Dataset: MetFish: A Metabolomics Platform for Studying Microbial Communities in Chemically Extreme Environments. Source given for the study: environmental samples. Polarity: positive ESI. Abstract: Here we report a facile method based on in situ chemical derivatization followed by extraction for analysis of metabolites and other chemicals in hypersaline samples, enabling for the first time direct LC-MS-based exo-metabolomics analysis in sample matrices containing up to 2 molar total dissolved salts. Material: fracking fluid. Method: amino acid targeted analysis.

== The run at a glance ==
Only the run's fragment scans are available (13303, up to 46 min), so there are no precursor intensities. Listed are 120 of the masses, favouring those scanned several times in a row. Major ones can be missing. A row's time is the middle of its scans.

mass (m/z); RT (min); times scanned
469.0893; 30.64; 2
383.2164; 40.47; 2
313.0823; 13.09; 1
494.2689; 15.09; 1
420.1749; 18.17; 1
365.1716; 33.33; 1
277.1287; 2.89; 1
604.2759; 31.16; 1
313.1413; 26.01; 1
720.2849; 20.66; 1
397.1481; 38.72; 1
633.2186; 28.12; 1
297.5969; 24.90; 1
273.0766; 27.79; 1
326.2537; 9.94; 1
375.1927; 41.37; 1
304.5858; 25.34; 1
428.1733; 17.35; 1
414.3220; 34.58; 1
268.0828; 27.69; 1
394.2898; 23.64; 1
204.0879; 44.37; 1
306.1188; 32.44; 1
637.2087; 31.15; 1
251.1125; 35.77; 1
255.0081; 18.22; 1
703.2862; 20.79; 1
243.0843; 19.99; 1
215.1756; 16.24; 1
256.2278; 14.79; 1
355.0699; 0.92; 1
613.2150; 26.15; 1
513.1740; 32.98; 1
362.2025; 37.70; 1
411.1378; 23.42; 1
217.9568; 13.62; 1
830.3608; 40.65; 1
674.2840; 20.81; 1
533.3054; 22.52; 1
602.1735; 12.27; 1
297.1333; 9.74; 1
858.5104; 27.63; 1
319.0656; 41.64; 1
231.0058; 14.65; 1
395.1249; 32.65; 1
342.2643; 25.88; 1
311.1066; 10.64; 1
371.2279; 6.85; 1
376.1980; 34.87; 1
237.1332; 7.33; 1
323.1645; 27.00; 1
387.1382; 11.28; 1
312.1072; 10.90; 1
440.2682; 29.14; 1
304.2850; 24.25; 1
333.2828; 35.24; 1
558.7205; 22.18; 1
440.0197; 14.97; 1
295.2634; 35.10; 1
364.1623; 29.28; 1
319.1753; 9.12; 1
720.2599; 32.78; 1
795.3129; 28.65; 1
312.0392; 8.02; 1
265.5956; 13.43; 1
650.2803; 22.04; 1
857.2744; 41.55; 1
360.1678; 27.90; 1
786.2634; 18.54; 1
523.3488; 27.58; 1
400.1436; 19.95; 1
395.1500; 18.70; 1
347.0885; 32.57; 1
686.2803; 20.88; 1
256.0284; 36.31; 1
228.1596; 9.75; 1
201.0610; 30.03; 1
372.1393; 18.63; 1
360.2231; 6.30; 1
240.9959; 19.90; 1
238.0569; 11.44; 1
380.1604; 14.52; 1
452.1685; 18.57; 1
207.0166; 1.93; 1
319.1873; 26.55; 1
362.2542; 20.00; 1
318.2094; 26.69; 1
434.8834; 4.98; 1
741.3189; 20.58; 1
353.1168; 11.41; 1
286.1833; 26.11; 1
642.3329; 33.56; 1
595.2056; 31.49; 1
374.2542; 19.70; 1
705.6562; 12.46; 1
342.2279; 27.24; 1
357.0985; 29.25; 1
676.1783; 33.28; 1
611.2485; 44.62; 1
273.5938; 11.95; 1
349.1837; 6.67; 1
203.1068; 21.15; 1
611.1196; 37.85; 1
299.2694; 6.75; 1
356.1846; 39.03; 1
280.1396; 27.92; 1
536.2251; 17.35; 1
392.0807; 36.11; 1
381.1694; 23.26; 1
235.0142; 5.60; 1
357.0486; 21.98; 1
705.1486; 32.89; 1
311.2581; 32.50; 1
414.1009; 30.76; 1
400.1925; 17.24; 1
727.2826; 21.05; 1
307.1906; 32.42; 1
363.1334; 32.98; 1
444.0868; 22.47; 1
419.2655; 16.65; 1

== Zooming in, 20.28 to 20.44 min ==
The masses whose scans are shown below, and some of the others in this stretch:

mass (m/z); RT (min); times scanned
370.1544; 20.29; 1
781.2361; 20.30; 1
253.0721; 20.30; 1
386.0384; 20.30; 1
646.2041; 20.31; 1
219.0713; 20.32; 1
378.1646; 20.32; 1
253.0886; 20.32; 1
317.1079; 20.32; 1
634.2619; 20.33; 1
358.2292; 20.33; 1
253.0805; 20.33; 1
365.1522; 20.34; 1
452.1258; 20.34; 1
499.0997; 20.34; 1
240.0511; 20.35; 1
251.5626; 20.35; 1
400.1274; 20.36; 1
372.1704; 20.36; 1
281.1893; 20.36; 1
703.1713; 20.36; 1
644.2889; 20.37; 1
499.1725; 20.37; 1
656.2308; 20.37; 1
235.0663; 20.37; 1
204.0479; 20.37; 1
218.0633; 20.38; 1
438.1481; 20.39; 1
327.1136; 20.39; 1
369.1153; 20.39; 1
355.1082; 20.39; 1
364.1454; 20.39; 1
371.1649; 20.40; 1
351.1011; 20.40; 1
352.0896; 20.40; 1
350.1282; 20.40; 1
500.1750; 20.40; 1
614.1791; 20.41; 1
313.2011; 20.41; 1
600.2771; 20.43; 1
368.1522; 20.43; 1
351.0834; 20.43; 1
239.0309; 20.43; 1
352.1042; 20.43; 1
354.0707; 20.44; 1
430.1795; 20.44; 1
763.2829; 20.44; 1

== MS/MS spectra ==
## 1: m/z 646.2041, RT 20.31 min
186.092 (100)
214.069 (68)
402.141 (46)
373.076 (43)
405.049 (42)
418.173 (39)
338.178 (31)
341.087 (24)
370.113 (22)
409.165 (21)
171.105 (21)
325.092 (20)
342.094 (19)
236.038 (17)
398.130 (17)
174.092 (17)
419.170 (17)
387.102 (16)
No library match. Candidate ion formulas, none certain: C33H32N3O11+ 0.13.

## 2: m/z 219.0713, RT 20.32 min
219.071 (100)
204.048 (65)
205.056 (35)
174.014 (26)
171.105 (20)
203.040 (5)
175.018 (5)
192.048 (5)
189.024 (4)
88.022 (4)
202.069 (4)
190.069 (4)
Ion C10H11N4S+, likely [M+H]+ of C10H10N4S; structure open. (p = 0.78).
Peak formulas, by exact mass:
219.071 C10H11N4S+ (precursor)
205.056 C9H9N4S+ (CH2 lost)
204.048 C9H8N4S+•
203.040 C9H7N4S+ (CH4 lost)
189.024 C8H5N4S+ (C2H6 lost)
88.022 C3H6NS+

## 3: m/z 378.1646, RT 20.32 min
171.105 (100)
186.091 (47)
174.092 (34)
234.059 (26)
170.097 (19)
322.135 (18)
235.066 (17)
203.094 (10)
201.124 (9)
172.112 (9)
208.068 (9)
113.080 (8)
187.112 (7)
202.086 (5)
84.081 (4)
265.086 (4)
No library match. Formula: undetermined. Fragments with one fitting formula: 172.112 C12H14N+.

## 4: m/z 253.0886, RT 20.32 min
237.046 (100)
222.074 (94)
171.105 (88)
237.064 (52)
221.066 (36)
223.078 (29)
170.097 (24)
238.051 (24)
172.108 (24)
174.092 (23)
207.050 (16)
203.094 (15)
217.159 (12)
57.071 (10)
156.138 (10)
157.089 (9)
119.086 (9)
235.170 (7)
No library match. Formula: undetermined. Fragments with one fitting formula: 119.086 C9H11+, 57.071 C4H9+.

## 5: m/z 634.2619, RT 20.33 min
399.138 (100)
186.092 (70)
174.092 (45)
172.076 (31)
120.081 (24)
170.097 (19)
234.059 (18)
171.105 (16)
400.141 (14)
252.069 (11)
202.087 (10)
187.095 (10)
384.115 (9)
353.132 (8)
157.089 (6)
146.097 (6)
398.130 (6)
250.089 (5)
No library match. Formula: undetermined. Fragments with one fitting formula: 146.097 C10H12N+, 120.081 C8H10N+.

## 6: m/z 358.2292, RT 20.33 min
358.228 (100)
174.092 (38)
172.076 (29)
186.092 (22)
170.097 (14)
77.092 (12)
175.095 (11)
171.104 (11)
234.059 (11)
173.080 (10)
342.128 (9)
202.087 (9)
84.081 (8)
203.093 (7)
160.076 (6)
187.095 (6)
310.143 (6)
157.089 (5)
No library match. Formula: undetermined. Fragments with one fitting formula: 84.081 C5H10N+.

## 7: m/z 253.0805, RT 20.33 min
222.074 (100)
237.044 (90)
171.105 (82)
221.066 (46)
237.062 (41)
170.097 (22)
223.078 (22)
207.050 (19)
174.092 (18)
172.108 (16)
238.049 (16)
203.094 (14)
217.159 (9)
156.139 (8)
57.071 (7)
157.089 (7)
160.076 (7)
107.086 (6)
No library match. Formula: undetermined. Fragments with one fitting formula: 57.071 C4H9+.

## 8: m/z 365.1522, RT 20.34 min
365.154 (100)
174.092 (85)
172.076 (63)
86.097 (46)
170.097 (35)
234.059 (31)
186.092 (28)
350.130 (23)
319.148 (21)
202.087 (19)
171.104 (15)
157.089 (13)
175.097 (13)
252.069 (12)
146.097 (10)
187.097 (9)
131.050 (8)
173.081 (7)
[M+H]+ of C18H24N2O4S; a weak lead is CC(C)CC(NS(=O)(=O)c1cccc2c(N(C)C)cccc12)C(=O)O or something close to it. (p = 0.52).
Peak formulas, by exact mass:
365.154 C18H25N2O4S+ (precursor)
350.130 C17H22N2O4S+•
319.148 C17H23N2O2S+ (CH2O2 lost)
252.069 C12H14NO3S+
234.059 C12H12NO2S+
202.087 C12H12NO2+
186.092 C12H12NO+
172.076 C11H10NO+
157.089 C11H11N+•
146.097 C10H12N+
131.050 C9H7O+
86.097 C5H12N+
Possible structures for C18H24N2O4S [M+H]+ (probability):
CC(C)CC(NS(=O)(=O)c1cccc2c(N(C)C)cccc12)C(=O)O, p=34%
CCC(C)C(NS(=O)(=O)c1cccc2c(N(C)C)cccc12)C(=O)O, p=14%
not listed, p=52%

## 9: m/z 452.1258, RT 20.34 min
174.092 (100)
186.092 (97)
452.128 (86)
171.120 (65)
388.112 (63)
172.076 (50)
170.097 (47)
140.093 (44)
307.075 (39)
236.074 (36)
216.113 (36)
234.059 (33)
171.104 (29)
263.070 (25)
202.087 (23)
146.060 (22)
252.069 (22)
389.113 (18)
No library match. Formula: undetermined. Precursor loses CH2O2 + H2O to 388.112.

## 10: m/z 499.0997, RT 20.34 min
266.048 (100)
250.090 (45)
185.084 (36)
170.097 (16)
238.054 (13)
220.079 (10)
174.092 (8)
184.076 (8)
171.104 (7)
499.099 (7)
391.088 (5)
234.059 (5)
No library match. Candidate ion formulas, none certain: C24H23N2O6S2+ 0.11.

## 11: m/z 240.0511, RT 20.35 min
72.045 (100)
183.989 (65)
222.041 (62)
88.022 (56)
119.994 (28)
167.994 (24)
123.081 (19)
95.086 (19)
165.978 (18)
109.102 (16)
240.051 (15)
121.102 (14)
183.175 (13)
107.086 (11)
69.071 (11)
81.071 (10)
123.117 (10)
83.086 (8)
Ion C11H14NOS2+, likely [M+H]+ of C11H13NOS2; structure open. (p = 0.92). Class: Benzothiazoles. A better scan would help confirm this.
Peak formulas, by exact mass:
240.051 C11H14NOS2+ (precursor)
222.041 C11H12NS2+ (H2O lost)
183.989 C7H6NOS2+ (C4H8 lost)
167.994 C7H6NS2+ (C4H8O lost)
165.978 C7H4NS2+ (C4H10O lost)
123.081 C8H11O+
121.102 C9H13+
119.994 C3H6NS2+
109.102 C8H13+
107.086 C8H11+
95.086 C7H11+
88.022 C3H6NS+
83.086 C6H11+
81.071 C6H9+
72.045 C3H6NO+
69.071 C5H9+
Possible structures for C11H13NOS2 [M+H]+ (probability):
3-(1,3-benzothiazol-2-ylsulfanyl)butan-2-ol, CC(O)C(C)Sc1nc2ccccc2s1, p=20%
1-(1,3-benzothiazol-2-ylsulfanyl)butan-2-ol, CCC(O)CSc1nc2ccccc2s1, p=14%
4-(1,3-benzothiazol-2-ylsulfanyl)butan-2-ol, CC(O)CCSc1nc2ccccc2s1, p=4%
not listed, p=62%

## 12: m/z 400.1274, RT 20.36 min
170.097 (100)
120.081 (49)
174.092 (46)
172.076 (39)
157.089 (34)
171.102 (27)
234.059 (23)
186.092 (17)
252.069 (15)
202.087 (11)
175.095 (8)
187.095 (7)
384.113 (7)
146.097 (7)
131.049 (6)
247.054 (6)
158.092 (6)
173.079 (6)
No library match. Formula: undetermined. Fragments with one fitting formula: 146.097 C10H12N+, 120.081 C8H10N+.

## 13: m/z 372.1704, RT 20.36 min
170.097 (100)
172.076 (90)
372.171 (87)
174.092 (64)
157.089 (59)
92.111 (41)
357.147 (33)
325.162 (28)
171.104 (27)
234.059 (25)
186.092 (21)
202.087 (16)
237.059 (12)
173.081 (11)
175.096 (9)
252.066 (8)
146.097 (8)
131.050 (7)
Likely calcium adduct ion: CaC13H33N2O5Cl+. (p = 0.51)

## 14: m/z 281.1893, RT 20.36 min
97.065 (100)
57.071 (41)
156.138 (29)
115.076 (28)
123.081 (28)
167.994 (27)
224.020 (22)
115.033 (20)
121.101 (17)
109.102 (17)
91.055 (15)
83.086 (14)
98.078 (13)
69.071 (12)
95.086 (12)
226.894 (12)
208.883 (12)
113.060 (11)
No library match. Candidate ion formulas, none certain: C12H29N2O3S+ 0.23. Fragments with one fitting formula: 123.081 C8H11O+, 121.101 C9H13+, 109.102 C8H13+, 97.065 C6H9O+, 95.086 C7H11+, 91.055 C7H7+, 83.086 C6H11+, 69.071 C5H9+, 57.071 C4H9+.

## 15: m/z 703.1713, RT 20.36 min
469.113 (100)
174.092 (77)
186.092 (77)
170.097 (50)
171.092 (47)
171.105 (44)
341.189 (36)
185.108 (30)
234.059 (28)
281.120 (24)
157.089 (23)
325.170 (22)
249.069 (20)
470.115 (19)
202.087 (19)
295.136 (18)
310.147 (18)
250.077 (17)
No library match. Formula: undetermined.

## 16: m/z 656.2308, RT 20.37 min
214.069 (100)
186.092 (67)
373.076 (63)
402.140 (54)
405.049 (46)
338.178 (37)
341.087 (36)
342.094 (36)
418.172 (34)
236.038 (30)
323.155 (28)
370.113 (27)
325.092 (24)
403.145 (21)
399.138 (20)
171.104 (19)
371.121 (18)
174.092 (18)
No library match. Formula: undetermined.

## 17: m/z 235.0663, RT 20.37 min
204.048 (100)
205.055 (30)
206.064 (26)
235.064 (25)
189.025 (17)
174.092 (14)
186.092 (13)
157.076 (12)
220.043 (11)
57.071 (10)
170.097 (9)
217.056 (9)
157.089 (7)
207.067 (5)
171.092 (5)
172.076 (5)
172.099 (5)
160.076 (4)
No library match. Formula: undetermined. Precursor loses C2H6O to 189.025. Fragments with one fitting formula: 157.076 C10H9N2+, 57.071 C4H9+.

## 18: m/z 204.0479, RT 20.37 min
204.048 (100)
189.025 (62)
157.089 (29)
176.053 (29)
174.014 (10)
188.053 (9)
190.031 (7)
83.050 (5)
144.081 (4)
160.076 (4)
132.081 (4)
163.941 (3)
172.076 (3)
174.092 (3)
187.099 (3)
Ion formula probably C11H10NOS+. (p = 0.55).
Peak formulas, by exact mass:
204.048 C11H10NOS+ (precursor)
189.025 C10H7NOS+•
176.053 C10H10NS+ (CO lost)
174.014 C10H6OS+•
172.076 C11H10NO+ (S lost)
160.076 C10H10NO+ (CS lost)
144.081 C10H10N+ (COS lost)
132.081 C9H10N+ (C2OS lost)
83.050 C5H7O+

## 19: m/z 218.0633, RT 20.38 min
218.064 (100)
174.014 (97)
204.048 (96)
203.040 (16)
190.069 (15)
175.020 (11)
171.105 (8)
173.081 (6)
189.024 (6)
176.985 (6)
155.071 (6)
Ion formula probably C12H12NOS+. (p = 0.69).
Peak formulas, by exact mass:
218.064 C12H12NOS+ (precursor)
204.048 C11H10NOS+ (CH2 lost)
203.040 C11H9NOS+•
190.069 C11H12NS+ (CO lost)
174.014 C10H6OS+•

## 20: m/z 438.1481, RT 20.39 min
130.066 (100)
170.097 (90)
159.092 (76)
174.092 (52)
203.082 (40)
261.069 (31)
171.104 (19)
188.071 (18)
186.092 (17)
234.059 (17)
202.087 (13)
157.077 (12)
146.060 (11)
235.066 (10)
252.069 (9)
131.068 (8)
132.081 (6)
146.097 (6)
Tentatively CN(C)c1cccc2c(S(=O)(=O)NC(Cc3c[nH]c4ccccc34)C(=O)O)cccc12 (C23H23N3O4S, [M+H]+). (p = 0.59). Class: Naphthalenes.
Peak formulas, by exact mass:
234.059 C12H12NO2S+
202.087 C12H12NO2+
188.071 C11H10NO2+
186.092 C12H12NO+
159.092 C10H11N2+
157.077 C10H9N2+
146.097 C10H12N+
146.060 C9H8NO+
132.081 C9H10N+
130.066 C9H8N+
Possible structures for C23H23N3O4S [M+H]+ (probability):
CN(C)c1cccc2c(S(=O)(=O)NC(Cc3c[nH]c4ccccc34)C(=O)O)cccc12, p=59%
not listed, p=41%

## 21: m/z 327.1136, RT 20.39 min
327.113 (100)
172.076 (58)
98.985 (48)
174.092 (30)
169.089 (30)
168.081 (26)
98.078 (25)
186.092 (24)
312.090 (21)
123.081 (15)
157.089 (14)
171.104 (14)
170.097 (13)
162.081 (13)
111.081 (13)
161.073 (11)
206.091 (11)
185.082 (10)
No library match. Formula: undetermined. Fragments with one fitting formula: 123.081 C8H11O+, 111.081 C7H11O+.

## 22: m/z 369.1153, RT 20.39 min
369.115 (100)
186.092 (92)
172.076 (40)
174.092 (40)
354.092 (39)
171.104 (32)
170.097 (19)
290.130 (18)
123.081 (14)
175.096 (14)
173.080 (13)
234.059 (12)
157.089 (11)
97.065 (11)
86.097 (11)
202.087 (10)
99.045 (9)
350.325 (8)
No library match. Formula: undetermined. Fragments with one fitting formula: 123.081 C8H11O+, 99.045 C5H7O2+, 97.065 C6H9O+, 86.097 C5H12N+.

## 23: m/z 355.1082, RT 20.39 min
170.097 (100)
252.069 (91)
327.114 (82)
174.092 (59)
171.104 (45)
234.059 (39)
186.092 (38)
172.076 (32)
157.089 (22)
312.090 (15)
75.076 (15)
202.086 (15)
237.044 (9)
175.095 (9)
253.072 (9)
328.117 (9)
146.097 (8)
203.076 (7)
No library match. Candidate ion formulas, none certain: C14H19N4O5S+ 0.18. Precursor loses CO to 327.114. Fragments with one fitting formula: 146.097 C10H12N+.

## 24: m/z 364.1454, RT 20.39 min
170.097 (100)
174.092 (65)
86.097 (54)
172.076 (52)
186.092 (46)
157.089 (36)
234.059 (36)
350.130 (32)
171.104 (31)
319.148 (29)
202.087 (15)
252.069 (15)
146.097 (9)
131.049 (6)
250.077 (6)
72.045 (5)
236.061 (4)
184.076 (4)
Likely calcium adduct ion: CaC12H28N4O4S+. (p = 0.52)

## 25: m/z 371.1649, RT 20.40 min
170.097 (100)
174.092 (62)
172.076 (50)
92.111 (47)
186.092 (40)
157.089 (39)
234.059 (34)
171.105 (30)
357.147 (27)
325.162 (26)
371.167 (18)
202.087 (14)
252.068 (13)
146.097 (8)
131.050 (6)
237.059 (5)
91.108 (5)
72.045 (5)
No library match. Formula: undetermined. Fragments with one fitting formula: 146.097 C10H12N+.

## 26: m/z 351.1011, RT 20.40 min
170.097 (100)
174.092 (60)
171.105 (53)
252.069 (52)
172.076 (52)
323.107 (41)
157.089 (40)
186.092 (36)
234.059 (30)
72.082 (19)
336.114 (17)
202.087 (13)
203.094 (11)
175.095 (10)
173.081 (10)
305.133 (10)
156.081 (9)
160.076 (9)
Ion C16H19N2O5S+, likely [M+H]+ of C16H18N2O5S; structure open. (p = 0.96). Class: Naphthalenes.
Peak formulas, by exact mass:
323.107 C15H19N2O4S+ (CO lost)
252.069 C12H14NO3S+ (C4H5NO2 lost)
234.059 C12H12NO2S+
203.094 C12H13NO2+•
202.087 C12H12NO2+
186.092 C12H12NO+
172.076 C11H10NO+
160.076 C10H10NO+
157.089 C11H11N+•
156.081 C11H10N+
72.082 C4H10N+

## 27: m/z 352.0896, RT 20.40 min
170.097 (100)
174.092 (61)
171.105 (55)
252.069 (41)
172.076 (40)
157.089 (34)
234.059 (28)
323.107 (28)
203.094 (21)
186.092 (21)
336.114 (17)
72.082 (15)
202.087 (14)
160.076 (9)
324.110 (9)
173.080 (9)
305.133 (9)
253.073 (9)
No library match. Formula: undetermined. Fragments with one fitting formula: 72.082 C4H10N+.

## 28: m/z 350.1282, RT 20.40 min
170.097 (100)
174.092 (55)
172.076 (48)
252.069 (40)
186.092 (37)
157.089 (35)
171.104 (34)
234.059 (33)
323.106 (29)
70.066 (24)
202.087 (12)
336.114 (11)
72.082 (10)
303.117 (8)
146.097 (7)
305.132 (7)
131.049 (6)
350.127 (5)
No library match. Formula: undetermined. Fragments with one fitting formula: 146.097 C10H12N+, 72.082 C4H10N+, 70.066 C4H8N+.

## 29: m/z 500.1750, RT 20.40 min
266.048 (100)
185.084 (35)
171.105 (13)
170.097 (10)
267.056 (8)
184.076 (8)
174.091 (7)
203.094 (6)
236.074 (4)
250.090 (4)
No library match. Candidate ion formulas, none certain: C26H30NO7S+ 0.45.

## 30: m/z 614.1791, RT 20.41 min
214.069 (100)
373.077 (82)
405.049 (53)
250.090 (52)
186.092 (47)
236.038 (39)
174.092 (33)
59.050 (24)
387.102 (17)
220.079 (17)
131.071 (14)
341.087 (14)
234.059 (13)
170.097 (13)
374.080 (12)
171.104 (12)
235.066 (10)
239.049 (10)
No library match. Formula: undetermined. Fragments with one fitting formula: 131.071 C6H11O3+, 59.050 C3H7O+.

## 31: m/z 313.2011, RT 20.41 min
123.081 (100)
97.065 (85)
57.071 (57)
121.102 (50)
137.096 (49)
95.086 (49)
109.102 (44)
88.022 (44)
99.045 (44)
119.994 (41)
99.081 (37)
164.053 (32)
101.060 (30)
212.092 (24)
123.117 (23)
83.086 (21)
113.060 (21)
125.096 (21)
Ion C17H29O5+, likely [M+H]+ of C17H28O5; structure open. (p = 0.82).
Peak formulas, by exact mass:
137.096 C9H13O+
125.096 C8H13O+
123.117 C9H15+
123.081 C8H11O+
121.102 C9H13+
113.060 C6H9O2+
109.102 C8H13+
101.060 C5H9O2+
99.081 C6H11O+
99.045 C5H7O2+
97.065 C6H9O+
95.086 C7H11+
83.086 C6H11+
57.071 C4H9+

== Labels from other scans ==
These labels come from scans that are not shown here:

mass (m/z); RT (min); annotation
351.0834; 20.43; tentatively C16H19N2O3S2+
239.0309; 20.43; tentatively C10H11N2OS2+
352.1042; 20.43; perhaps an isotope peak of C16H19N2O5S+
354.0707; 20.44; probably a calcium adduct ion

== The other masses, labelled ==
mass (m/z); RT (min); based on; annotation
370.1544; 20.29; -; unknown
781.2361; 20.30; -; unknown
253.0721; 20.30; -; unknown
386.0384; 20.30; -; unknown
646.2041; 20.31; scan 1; unknown
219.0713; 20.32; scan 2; probably C10H10N4S [M+H]+
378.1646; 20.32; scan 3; unknown
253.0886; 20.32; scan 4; unknown
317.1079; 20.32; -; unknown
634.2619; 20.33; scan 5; unknown
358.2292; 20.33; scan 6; unknown
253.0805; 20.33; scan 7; unknown
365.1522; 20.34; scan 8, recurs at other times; tentatively CC(C)CC(NS(=O)(=O)c1cccc2c(N(C)C)cccc12)C(=O)O or an isomer, C18H24N2O4S [M+H]+ (perhaps background, or a peak's tail)
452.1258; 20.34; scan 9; unknown
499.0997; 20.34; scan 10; unknown
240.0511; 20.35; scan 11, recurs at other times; probably C11H13NOS2 [M+H]+ (perhaps background, or a peak's tail)
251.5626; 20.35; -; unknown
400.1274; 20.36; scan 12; unknown
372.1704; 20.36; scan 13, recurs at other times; probably a calcium adduct ion (perhaps background, or a peak's tail)
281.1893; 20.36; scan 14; unknown
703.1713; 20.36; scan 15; unknown
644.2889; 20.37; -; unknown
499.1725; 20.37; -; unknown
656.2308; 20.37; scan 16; unknown
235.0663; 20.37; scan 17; unknown
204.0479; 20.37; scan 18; tentatively C11H10NOS+
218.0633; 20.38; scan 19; tentatively C12H12NOS+
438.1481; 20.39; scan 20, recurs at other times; tentatively CN(C)c1cccc2c(S(=O)(=O)NC(Cc3c[nH]c4ccccc34)C(=O)O)cccc12, C23H23N3O4S [M+H]+ (perhaps background, or a peak's tail)
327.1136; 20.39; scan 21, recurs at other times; unknown (perhaps background, or a peak's tail)
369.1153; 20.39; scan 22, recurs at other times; unknown (perhaps background, or a peak's tail)
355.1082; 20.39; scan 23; unknown
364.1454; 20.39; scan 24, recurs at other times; probably a calcium adduct ion (perhaps background, or a peak's tail)
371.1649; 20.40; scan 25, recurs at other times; unknown (perhaps background, or a peak's tail)
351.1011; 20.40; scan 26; probably C16H18N2O5S [M+H]+
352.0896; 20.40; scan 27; unknown
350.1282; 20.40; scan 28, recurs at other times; unknown (perhaps background, or a peak's tail)
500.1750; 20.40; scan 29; unknown
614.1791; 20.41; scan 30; unknown
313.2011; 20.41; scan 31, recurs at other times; probably C17H28O5 [M+H]+ (perhaps background, or a peak's tail)
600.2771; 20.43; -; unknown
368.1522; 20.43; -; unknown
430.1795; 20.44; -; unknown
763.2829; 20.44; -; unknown